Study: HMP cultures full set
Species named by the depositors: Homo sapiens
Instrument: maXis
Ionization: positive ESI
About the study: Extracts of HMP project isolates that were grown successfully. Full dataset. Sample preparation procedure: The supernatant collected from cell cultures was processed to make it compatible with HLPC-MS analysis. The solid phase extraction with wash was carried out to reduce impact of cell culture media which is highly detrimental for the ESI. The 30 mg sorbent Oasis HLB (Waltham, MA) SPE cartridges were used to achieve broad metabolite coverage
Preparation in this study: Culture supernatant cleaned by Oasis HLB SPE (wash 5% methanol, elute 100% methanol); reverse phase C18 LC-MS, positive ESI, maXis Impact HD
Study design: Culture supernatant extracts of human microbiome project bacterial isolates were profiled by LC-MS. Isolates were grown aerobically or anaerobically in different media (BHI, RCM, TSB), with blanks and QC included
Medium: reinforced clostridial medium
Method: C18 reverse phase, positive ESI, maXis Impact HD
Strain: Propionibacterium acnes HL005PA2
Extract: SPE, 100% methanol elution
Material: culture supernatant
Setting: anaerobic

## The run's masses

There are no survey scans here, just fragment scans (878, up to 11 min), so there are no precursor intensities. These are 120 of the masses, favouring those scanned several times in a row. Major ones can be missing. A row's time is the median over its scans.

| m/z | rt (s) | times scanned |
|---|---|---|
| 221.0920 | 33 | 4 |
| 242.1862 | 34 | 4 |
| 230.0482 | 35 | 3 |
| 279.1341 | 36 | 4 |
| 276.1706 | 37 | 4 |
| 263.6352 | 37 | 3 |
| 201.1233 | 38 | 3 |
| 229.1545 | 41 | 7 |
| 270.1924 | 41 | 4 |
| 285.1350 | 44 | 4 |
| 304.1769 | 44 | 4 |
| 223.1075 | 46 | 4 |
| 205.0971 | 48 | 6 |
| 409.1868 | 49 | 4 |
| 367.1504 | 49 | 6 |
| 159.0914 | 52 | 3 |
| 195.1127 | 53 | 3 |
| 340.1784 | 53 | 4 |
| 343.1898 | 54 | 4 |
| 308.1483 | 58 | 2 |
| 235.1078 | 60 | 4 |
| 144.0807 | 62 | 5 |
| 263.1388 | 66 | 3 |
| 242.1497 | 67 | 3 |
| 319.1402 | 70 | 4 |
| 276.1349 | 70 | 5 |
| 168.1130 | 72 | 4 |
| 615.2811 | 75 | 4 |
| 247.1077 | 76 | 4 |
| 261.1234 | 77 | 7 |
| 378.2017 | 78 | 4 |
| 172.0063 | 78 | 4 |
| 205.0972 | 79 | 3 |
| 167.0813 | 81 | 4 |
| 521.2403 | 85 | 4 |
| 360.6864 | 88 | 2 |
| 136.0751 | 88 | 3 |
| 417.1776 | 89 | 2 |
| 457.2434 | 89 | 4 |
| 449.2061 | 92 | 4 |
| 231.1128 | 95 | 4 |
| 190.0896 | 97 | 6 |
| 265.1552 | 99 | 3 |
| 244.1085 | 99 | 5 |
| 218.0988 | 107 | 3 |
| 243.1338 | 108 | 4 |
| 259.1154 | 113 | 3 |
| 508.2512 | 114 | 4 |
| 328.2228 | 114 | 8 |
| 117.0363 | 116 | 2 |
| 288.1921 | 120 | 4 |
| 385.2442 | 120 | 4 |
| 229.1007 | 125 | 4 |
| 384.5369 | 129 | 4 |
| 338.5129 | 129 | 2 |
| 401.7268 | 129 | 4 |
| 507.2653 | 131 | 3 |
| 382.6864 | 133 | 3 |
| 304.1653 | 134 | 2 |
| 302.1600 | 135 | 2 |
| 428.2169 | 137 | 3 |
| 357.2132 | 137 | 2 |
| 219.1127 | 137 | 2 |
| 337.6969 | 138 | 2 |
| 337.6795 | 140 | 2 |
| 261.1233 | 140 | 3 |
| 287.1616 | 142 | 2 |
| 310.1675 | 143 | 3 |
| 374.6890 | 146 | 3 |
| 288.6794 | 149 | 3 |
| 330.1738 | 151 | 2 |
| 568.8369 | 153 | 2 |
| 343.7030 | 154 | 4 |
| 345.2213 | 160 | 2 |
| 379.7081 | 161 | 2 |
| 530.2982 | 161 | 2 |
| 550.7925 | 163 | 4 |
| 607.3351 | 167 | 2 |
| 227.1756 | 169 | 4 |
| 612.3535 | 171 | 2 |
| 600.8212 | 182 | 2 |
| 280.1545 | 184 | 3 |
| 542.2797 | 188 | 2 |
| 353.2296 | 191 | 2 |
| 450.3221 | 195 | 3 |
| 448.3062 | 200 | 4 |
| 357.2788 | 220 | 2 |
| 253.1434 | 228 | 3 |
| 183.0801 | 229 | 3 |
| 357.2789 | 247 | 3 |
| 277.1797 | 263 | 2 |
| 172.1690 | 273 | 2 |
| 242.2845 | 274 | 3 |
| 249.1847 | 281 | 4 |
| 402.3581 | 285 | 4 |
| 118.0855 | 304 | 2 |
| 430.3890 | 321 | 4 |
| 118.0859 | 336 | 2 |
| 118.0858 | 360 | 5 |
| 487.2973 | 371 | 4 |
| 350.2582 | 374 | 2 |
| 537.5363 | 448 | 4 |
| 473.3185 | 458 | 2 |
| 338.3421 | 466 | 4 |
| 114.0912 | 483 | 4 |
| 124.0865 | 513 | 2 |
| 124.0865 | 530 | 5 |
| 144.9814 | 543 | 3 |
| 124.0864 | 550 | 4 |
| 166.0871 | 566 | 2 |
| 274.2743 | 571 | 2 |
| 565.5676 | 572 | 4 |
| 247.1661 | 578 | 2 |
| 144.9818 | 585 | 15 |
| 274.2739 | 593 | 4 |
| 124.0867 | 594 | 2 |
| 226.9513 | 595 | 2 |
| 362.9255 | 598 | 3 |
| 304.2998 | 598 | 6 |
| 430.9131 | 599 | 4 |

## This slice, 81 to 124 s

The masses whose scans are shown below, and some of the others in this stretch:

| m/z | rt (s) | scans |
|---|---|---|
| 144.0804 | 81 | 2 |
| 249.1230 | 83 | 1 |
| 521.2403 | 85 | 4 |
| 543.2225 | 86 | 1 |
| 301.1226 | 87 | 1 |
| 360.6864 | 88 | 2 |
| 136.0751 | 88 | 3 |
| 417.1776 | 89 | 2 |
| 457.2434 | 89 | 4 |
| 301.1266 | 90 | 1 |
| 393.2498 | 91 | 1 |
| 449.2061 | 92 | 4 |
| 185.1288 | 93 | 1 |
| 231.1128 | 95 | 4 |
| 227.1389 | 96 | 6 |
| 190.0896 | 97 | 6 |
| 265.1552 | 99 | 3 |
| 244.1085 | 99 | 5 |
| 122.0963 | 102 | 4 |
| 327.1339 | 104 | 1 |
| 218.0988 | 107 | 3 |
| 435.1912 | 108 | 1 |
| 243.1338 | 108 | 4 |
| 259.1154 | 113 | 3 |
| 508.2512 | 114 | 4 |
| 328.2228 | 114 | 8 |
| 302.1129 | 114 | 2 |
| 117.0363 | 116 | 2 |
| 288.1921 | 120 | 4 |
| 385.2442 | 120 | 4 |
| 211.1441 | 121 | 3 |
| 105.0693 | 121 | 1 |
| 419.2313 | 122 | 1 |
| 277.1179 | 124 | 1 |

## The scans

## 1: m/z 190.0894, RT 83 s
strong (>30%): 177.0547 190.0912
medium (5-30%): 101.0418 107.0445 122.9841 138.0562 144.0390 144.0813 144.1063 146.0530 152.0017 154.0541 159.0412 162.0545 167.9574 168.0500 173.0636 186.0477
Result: Precursor loses NH3 to 173.0636.

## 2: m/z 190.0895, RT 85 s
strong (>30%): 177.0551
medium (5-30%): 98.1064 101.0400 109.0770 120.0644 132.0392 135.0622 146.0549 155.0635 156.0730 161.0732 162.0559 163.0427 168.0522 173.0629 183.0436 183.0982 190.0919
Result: Ion formula probably C8H16NO2S+. Some main peaks are unassigned, so the spectrum may be mixed.

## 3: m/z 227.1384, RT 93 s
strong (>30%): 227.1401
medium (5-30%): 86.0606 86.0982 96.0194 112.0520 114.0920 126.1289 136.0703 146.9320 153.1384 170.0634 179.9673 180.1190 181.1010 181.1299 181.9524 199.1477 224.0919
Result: Ion C11H19N2O3+, likely [M+H]+ of C11H18N2O3; structure open.

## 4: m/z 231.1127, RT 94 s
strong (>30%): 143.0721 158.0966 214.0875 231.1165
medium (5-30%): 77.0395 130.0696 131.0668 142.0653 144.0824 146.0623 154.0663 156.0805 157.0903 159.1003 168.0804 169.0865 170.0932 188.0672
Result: [M+H]+ of C13H14N2O2, probably Tetrahydroharman-3-carboxylic acid, CC1NC(C(=O)O)Cc2c1[nH]c1ccccc21. (p = 0.80). Likely class: Harmala alkaloids. A better scan would help confirm this.
Fragment ions: m/z 168.0804 C12H10N+; m/z 158.0966 C11H12N+; m/z 156.0805 C11H10N+; m/z 143.0721 C10H9N+•; m/z 142.0653 C10H8N+; m/z 77.0395 C6H5+ phenyl
Chance of each structure for C13H14N2O2 [M+H]+: 0.80 Tetrahydroharman-3-carboxylic acid, CC1NC(C(=O)O)Cc2c1[nH]c1ccccc21; 0.20 not listed

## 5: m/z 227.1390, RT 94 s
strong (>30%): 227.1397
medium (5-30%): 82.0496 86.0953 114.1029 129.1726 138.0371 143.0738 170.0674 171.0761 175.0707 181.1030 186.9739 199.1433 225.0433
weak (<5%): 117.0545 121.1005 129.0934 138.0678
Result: Ion C11H19N2O3+, likely [M+H]+ of C11H18N2O3; structure open.

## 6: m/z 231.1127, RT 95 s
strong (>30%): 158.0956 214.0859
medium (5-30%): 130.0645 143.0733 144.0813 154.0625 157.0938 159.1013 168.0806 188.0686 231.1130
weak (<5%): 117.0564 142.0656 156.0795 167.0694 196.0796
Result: C13H14N2O2, [M+H]+: Tetrahydroharman-3-carboxylic acid or an isomer (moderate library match). CC1NC(C(=O)O)Cc2c1[nH]c1ccccc21. (Harmala alkaloids).
Fragment ions: m/z 231.1130 precursor; m/z 214.0859 C13H12NO2+; m/z 188.0686 C11H10NO2+; m/z 168.0806 C12H10N+; m/z 158.0956 C11H12N+; m/z 156.0795 C11H10N+; m/z 144.0813 C10H10N+; m/z 143.0733 C10H9N+•; m/z 142.0656 C10H8N+; m/z 130.0645 C9H8N+

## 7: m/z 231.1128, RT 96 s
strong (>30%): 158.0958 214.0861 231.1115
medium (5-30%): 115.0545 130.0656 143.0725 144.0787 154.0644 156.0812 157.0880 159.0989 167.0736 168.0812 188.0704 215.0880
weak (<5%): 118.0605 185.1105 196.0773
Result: Formula C13H14N2O2, ion [M+H]+. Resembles Tetrahydroharman-3-carboxylic acid (CC1NC(C(=O)O)Cc2c1[nH]c1ccccc21) but not peak for peak; possibly an isomer. (Harmala alkaloids).
Fragment ions: m/z 231.1115 precursor; m/z 214.0861 C13H12NO2+; m/z 188.0704 C11H10NO2+; m/z 168.0812 C12H10N+; m/z 158.0958 C11H12N+; m/z 156.0812 C11H10N+; m/z 154.0644 C11H8N+; m/z 143.0725 C10H9N+•; m/z 130.0656 C9H8N+; m/z 115.0545 C9H7+

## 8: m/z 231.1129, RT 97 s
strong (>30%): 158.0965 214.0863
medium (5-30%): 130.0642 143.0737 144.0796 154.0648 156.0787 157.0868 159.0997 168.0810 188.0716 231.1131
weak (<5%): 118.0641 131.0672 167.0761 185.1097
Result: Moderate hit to Tetrahydroharman-3-carboxylic acid, CC1NC(C(=O)O)Cc2c1[nH]c1ccccc21; C13H14N2O2 as [M+H]+. The formula is firmer than the structure. Belongs to Harmala alkaloids.
Fragment ions: m/z 231.1131 precursor; m/z 214.0863 C13H12NO2+; m/z 168.0810 C12H10N+; m/z 158.0965 C11H12N+; m/z 154.0648 C11H8N+; m/z 144.0796 C10H10N+; m/z 143.0737 C10H9N+•; m/z 130.0642 C9H8N+; m/z 118.0641 C8H8N+

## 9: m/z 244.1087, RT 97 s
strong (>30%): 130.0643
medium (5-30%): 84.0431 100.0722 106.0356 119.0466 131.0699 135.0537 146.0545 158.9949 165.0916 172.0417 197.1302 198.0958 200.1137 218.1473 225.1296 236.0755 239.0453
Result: Ion C13H14N3O2+, likely [M+H]+ of C13H13N3O2; structure open. A better scan would help confirm this. (p = 0.78).
Fragment ions: m/z 135.0537 C7H7N2O+; m/z 130.0643 C9H8N+; m/z 84.0431 C4H6NO+

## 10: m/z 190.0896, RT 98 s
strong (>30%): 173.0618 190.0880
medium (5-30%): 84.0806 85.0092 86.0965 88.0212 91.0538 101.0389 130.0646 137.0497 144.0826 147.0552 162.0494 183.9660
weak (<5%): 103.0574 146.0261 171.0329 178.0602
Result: Ion C8H16NO2S+, likely [M+H]+ of C8H15NO2S; structure open. (p = 0.96).
Fragment ions: m/z 190.0880 precursor; m/z 173.0618 C8H13O2S+; m/z 146.0261 C5H8NO2S+; m/z 144.0826 C7H14NS+; m/z 103.0574 C5H11S+; m/z 101.0389 C8H5+; m/z 91.0538 C7H7+; m/z 88.0212 C3H6NS+; m/z 86.0965 C5H12N+; m/z 85.0092 C4H5S+; m/z 84.0806 C5H10N+

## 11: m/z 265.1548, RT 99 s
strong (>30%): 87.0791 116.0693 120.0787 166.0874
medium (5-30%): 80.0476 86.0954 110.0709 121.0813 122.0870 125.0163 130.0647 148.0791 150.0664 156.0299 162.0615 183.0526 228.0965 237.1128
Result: Ion C14H21N2O3+, likely [M+H]+ of C14H20N2O3; structure open. (p = 0.81).
Fragment ions: m/z 150.0664 C9H10O2+•; m/z 130.0647 C9H8N+; m/z 116.0693 C5H10NO2+; m/z 87.0791 C5H11O+; m/z 86.0954 C5H12N+
Chance of each structure for C14H20N2O3 [M+H]+: 0.09 2-(5-aminopentanoylamino)-3-phenylpropanoic acid, NCCCCC(=O)NC(Cc1ccccc1)C(=O)O; 0.05 Phenamide, CC(C)(N)CC(=O)NC(Cc1ccccc1)C(=O)O; 0.86 not listed

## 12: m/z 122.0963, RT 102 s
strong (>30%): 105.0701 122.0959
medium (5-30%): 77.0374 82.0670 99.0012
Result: The ion is C8H12N+. (p = 1.00).
Fragment ions: m/z 122.0959 precursor; m/z 105.0701 C8H9+; m/z 77.0374 C6H5+

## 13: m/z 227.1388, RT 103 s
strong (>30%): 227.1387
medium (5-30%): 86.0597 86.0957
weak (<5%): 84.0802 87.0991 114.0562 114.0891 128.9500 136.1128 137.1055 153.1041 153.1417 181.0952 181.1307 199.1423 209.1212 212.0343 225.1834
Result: Likely cyclo(L-Leu-L-4-Hyp), CC(C)CC1NC(=O)C2CC(O)CN2C1=O or a close isomer (C11H18N2O3, [M+H]+). (p = 0.78). Likely class: Carboxylic acids and derivatives. A better scan would help confirm this.
Fragment ions: m/z 227.1387 precursor; m/z 199.1423 C10H19N2O2+; m/z 136.1128 C9H14N+; m/z 86.0957 C5H12N+; m/z 86.0597 C4H8NO+; m/z 84.0802 C5H10N+
Chance of each structure for C11H18N2O3 [M+H]+: 0.23 cyclo(L-Leu-L-4-Hyp), CC(C)CC1NC(=O)C2CC(O)CN2C1=O; 0.11 CC(C)CC1NC(=O)C2C(O)CCN2C1=O; 0.04 CCC(C)C1NC(=O)C2CC(O)CN2C1=O; 0.62 not listed

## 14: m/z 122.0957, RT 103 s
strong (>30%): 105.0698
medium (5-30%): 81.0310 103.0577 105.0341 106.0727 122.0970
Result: The ion is C8H12N+. (p = 1.00). Likely class: Benzene and substituted derivatives.
Fragment ions: m/z 122.0970 precursor; m/z 105.0698 C8H9+

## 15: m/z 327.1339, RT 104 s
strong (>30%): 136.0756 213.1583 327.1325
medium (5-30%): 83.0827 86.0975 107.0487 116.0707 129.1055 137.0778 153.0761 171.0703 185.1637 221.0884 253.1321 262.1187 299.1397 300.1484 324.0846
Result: Ion C18H19N2O4+, likely [M+H]+ of C18H18N2O4; structure open.

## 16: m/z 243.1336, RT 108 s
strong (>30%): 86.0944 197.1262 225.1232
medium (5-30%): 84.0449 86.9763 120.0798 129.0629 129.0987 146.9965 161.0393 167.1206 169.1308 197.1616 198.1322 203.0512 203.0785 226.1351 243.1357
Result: Ion C11H19N2O4+, likely [M+H]+ of C11H18N2O4; structure open.

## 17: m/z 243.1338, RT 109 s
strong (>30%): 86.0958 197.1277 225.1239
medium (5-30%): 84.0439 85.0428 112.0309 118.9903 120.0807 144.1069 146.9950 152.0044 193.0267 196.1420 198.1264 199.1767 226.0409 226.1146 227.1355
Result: Ion C11H19N2O4+, likely [M+H]+ of C11H18N2O4; structure open. (p = 0.93). Likely class: Carboxylic acids and derivatives.
Fragment ions: m/z 225.1239 C11H17N2O3+; m/z 197.1277 C10H17N2O2+; m/z 120.0807 C8H10N+; m/z 86.0958 C5H12N+; m/z 84.0439 C4H6NO+
Chance of each structure for C11H18N2O4 [M+H]+: 0.20 Pyroglutamylleucine, CC(C)CC(NC(=O)C1CCC(=O)N1)C(=O)O; 0.14 PyroglutamylIsoleucine, CCC(C)C(NC(=O)C1CCC(=O)N1)C(=O)O; 0.66 not listed

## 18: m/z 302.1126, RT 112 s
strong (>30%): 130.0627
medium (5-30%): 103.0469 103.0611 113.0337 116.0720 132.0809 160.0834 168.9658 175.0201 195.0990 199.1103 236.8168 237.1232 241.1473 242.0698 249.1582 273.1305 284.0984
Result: Ion C15H16N3O4+, likely [M+H]+ of C15H15N3O4; structure open. A better scan would help confirm this. (p = 0.76).
Fragment ions: m/z 199.1103 C14H15O+; m/z 132.0809 C9H10N+; m/z 113.0337 C4H5N2O2+

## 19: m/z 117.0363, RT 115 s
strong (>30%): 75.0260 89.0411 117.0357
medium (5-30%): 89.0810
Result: Ion C5H9OS+, likely [M+H]+ of C5H8OS; structure open. (p = 0.91).
Fragment ions: m/z 117.0357 precursor; m/z 89.0411 C4H9S+; m/z 75.0260 C3H7S+
Chance of each structure for C5H8OS [M+H]+: 0.28 3,3-dimethylthietan-2-one, CC1(C)CSC1=O; 0.09 3-methylbut-3-enethioic S-acid, C=C(C)CC(=O)S; 0.07 2-methyl-3-methylsulfanylprop-1-en-1-one, CSCC(C)=C=O; 0.56 not listed

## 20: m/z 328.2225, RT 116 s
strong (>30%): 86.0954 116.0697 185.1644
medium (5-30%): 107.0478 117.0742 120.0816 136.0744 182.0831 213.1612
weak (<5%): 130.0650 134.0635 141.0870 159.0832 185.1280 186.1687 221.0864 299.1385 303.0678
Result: Ion C16H30N3O4+, likely [M+H]+ of C16H29N3O4; structure open. (p = 0.95). Likely class: Carboxylic acids and derivatives.
Fragment ions: m/z 185.1644 C10H21N2O+; m/z 185.1280 C9H17N2O2+; m/z 136.0744 C8H10NO+; m/z 130.0650 C9H8N+; m/z 120.0816 C8H10N+; m/z 116.0697 C5H10NO2+; m/z 86.0954 C5H12N+
Chance of each structure for C16H29N3O4 [M+H]+: 0.29 Val-Leu-Pro, CC(C)CC(NC(=O)C(N)C(C)C)C(=O)N1CCCC1C(=O)O; 0.14 Val-Ile-Pro, CCC(C)C(NC(=O)C(N)C(C)C)C(=O)N1CCCC1C(=O)O; 0.06 Ile-Val-Pro, CCC(C)C(N)C(=O)NC(C(=O)N1CCCC1C(=O)O)C(C)C; 0.05 Leu-Val-Pro, CC(C)CC(N)C(=O)NC(C(=O)N1CCCC1C(=O)O)C(C)C; 0.46 not listed

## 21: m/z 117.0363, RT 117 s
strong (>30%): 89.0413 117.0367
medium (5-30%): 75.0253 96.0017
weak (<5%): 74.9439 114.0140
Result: Ion C5H9OS+, likely [M+H]+ of C5H8OS; structure open. (p = 0.72).
Fragment ions: m/z 117.0367 precursor; m/z 89.0413 C4H9S+; m/z 75.0253 C3H7S+
Chance of each structure for C5H8OS [M+H]+: 0.08 3-methylsulfanylbut-2-enal, CSC(C)=CC=O; 0.06 allyl thioacetate, C=CCSC(C)=O; 0.05 CSC=C(C)C=O (in silico); 0.03 4-methylsulfanylbut-3-en-2-one, CSC=CC(C)=O; 0.78 not listed

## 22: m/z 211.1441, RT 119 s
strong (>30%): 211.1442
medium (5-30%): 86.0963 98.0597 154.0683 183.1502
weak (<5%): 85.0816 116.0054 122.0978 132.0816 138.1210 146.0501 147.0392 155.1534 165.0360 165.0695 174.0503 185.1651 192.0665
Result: The ion is C11H19N2O2+.

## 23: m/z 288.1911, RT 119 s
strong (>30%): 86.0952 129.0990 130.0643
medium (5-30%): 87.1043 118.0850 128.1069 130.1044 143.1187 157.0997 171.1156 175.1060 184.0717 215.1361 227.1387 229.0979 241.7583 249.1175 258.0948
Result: Ion C13H26N3O4+, likely [M+H]+ of C13H25N3O4; structure open. A better scan would help confirm this. (p = 0.77).
Fragment ions: m/z 227.1387 C11H19N2O3+; m/z 175.1060 C7H15N2O3+; m/z 157.0997 C12H13+; m/z 143.1187 C7H15N2O+; m/z 130.0643 C9H8N+; m/z 128.1069 C7H14NO+; m/z 118.0850 C5H12NO2+; m/z 86.0952 C5H12N+
Chance of each structure for C13H25N3O4 [M+H]+: 0.25 Leu-Gly-Val, CC(C)CC(N)C(=O)NCC(=O)NC(C(=O)O)C(C)C; 0.09 Gly-Leu-Val, CC(C)CC(NC(=O)CN)C(=O)NC(C(=O)O)C(C)C; 0.08 Gly-Ile-Val, CCC(C)C(NC(=O)CN)C(=O)NC(C(=O)O)C(C)C; 0.06 Ile-Gly-Val, CCC(C)C(N)C(=O)NCC(=O)NC(C(=O)O)C(C)C; 0.52 not listed

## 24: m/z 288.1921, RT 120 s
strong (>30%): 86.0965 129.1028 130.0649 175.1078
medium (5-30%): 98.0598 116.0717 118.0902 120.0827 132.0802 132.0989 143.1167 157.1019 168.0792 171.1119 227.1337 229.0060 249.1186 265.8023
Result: Ion C13H26N3O4+, likely [M+H]+ of C13H25N3O4; structure open. (p = 0.93).
Fragment ions: m/z 175.1078 C7H15N2O3+; m/z 171.1119 C8H15N2O2+; m/z 157.1019 C12H13+; m/z 143.1167 C7H15N2O+; m/z 132.0802 C9H10N+; m/z 130.0649 C9H8N+; m/z 129.1028 C6H13N2O+; m/z 98.0598 C5H8NO+; m/z 86.0965 C5H12N+
Chance of each structure for C13H25N3O4 [M+H]+: 0.10 Gly-Val-Leu, CC(C)CC(NC(=O)C(NC(=O)CN)C(C)C)C(=O)O; 0.08 Gly-Leu-Val, CC(C)CC(NC(=O)CN)C(=O)NC(C(=O)O)C(C)C; 0.07 Leu-Gly-Val, CC(C)CC(N)C(=O)NCC(=O)NC(C(=O)O)C(C)C; 0.06 Gly-Ile-Val, CCC(C)C(NC(=O)CN)C(=O)NC(C(=O)O)C(C)C; 0.05 Gly-Val-Ile, CCC(C)C(NC(=O)C(NC(=O)CN)C(C)C)C(=O)O; 0.64 not listed

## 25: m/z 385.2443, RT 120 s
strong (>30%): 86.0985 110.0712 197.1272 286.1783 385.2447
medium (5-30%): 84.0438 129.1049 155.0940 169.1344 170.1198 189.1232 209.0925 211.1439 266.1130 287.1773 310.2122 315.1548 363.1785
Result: Ion C18H33N4O5+, likely [M+H]+ of C18H32N4O5; structure open. (p = 0.91). Likely class: Polypeptides.
Fragment ions: m/z 385.2447 precursor; m/z 310.2122 C16H28N3O3+; m/z 266.1130 C14H18O5+•; m/z 211.1439 C11H19N2O2+; m/z 209.0925 C10H13N2O3+; m/z 197.1272 C10H17N2O2+; m/z 189.1232 C8H17N2O3+; m/z 110.0712 C5H8N3+; m/z 84.0438 C4H6NO+
Chance of each structure for C18H32N4O5 [M+H]+: 0.15 CC(C)CC(NC(=O)C1CCCN1C(=O)C(N)C(C)C)C(=O)NCC(=O)O (in silico); 0.04 CCC(C)C(NC(=O)C1CCCN1C(=O)C(N)C(C)C)C(=O)NCC(=O)O (in silico); 0.81 not listed

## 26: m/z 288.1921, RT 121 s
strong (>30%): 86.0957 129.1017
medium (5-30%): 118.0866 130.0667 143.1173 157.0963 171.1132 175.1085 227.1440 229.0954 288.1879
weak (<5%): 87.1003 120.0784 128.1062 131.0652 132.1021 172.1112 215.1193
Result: Ion C13H26N3O4+, likely [M+H]+ of C13H25N3O4; structure open. (p = 0.96).
Fragment ions: m/z 288.1879 precursor; m/z 175.1085 C7H15N2O3+; m/z 172.1112 C12H14N+; m/z 171.1132 C8H15N2O2+; m/z 157.0963 C7H13N2O2+; m/z 143.1173 C7H15N2O+; m/z 132.1021 C6H14NO2+; m/z 129.1017 C6H13N2O+; m/z 118.0866 C5H12NO2+; m/z 86.0957 C5H12N+
Chance of each structure for C13H25N3O4 [M+H]+: 0.10 Gly-Val-Leu, CC(C)CC(NC(=O)C(NC(=O)CN)C(C)C)C(=O)O; 0.08 Gly-Leu-Val, CC(C)CC(NC(=O)CN)C(=O)NC(C(=O)O)C(C)C; 0.07 Leu-Gly-Val, CC(C)CC(N)C(=O)NCC(=O)NC(C(=O)O)C(C)C; 0.06 Gly-Ile-Val, CCC(C)C(NC(=O)CN)C(=O)NC(C(=O)O)C(C)C; 0.05 Gly-Val-Ile, CCC(C)C(NC(=O)C(NC(=O)CN)C(C)C)C(=O)O; 0.64 not listed

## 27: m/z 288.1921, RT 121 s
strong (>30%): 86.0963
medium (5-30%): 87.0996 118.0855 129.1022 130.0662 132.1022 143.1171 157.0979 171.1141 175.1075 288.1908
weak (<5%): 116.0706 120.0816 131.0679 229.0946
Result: Ion C13H26N3O4+, likely [M+H]+ of C13H25N3O4; structure open. (p = 0.97).
Fragment ions: m/z 288.1908 precursor; m/z 175.1075 C7H15N2O3+; m/z 157.0979 C7H13N2O2+; m/z 143.1171 C7H15N2O+; m/z 132.1022 C6H14NO2+; m/z 129.1022 C6H13N2O+; m/z 118.0855 C5H12NO2+; m/z 116.0706 C5H10NO2+; m/z 86.0963 C5H12N+
Chance of each structure for C13H25N3O4 [M+H]+: 0.10 Gly-Val-Leu, CC(C)CC(NC(=O)C(NC(=O)CN)C(C)C)C(=O)O; 0.08 Gly-Leu-Val, CC(C)CC(NC(=O)CN)C(=O)NC(C(=O)O)C(C)C; 0.07 Leu-Gly-Val, CC(C)CC(N)C(=O)NCC(=O)NC(C(=O)O)C(C)C; 0.06 Gly-Ile-Val, CCC(C)C(NC(=O)CN)C(=O)NC(C(=O)O)C(C)C; 0.05 Gly-Val-Ile, CCC(C)C(NC(=O)C(NC(=O)CN)C(C)C)C(=O)O; 0.64 not listed

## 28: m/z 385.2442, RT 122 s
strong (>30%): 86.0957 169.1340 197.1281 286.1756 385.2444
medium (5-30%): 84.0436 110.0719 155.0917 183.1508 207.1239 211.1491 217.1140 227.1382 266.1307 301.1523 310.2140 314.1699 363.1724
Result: Ion C18H33N4O5+, likely [M+H]+ of C18H32N4O5; structure open. (p = 0.92). Likely class: Polypeptides.
Fragment ions: m/z 385.2444 precursor; m/z 314.1699 C14H24N3O5+; m/z 286.1756 C13H24N3O4+; m/z 227.1382 C11H19N2O3+; m/z 211.1491 C16H19+; m/z 207.1239 C10H15N4O+; m/z 197.1281 C10H17N2O2+; m/z 169.1340 C9H17N2O+; m/z 155.0917 C6H11N4O+; m/z 110.0719 C5H8N3+; m/z 86.0957 C5H12N+; m/z 84.0436 C4H6NO+
Chance of each structure for C18H32N4O5 [M+H]+: 0.15 CC(C)CC(NC(=O)C1CCCN1C(=O)C(N)C(C)C)C(=O)NCC(=O)O (in silico); 0.04 CCC(C)C(NC(=O)C1CCCN1C(=O)C(N)C(C)C)C(=O)NCC(=O)O (in silico); 0.81 not listed

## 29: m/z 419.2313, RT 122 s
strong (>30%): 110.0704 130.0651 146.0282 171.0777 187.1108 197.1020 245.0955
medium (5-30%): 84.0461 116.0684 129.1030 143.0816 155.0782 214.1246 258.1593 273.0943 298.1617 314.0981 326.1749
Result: Fragments with one fitting formula: 130.0651 C9H8N+, 129.1030 C6H13N2O+.

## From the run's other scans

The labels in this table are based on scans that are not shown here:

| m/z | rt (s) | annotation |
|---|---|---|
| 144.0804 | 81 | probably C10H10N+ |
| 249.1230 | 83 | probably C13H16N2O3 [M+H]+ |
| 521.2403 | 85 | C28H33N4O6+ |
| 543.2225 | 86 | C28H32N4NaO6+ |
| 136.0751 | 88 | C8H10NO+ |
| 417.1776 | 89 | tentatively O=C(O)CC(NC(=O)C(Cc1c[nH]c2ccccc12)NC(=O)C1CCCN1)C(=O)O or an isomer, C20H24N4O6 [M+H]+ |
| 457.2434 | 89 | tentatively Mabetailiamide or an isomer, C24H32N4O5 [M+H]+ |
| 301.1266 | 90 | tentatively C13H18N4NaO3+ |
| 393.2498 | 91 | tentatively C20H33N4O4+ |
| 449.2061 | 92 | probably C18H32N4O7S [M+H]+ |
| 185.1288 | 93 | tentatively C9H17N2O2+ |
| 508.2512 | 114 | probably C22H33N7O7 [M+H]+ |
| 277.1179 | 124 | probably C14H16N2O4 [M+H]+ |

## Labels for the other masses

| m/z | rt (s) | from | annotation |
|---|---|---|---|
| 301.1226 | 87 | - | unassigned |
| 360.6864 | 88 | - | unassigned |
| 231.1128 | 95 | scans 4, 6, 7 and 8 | likely Tetrahydroharman-3-carboxylic acid, C13H14N2O2 [M+H]+ |
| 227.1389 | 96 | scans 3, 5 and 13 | likely cyclo(L-Leu-L-4-Hyp) or an isomer, C11H18N2O3 [M+H]+ |
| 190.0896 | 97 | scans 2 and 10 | probably C8H15NO2S [M+H]+ |
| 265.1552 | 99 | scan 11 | probably C14H20N2O3 [M+H]+ |
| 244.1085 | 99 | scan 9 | probably C13H13N3O2 [M+H]+ |
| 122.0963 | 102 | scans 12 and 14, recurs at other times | C8H12N+ (perhaps background, or a peak's tail) |
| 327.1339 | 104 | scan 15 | probably C18H18N2O4 [M+H]+ |
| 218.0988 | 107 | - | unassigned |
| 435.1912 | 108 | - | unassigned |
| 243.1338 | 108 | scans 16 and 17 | probably C11H18N2O4 [M+H]+ |
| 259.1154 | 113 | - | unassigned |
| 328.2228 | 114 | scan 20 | probably C16H29N3O4 [M+H]+ |
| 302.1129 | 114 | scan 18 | probably C15H15N3O4 [M+H]+ |
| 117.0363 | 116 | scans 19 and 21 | probably C5H8OS [M+H]+ |
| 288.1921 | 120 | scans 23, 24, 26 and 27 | probably C13H25N3O4 [M+H]+ |
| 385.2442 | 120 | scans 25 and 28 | probably C18H32N4O5 [M+H]+ |
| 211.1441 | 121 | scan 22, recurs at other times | probably C11H19N2O2+ (perhaps background, or a peak's tail) |
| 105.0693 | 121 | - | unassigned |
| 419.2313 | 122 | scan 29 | unassigned |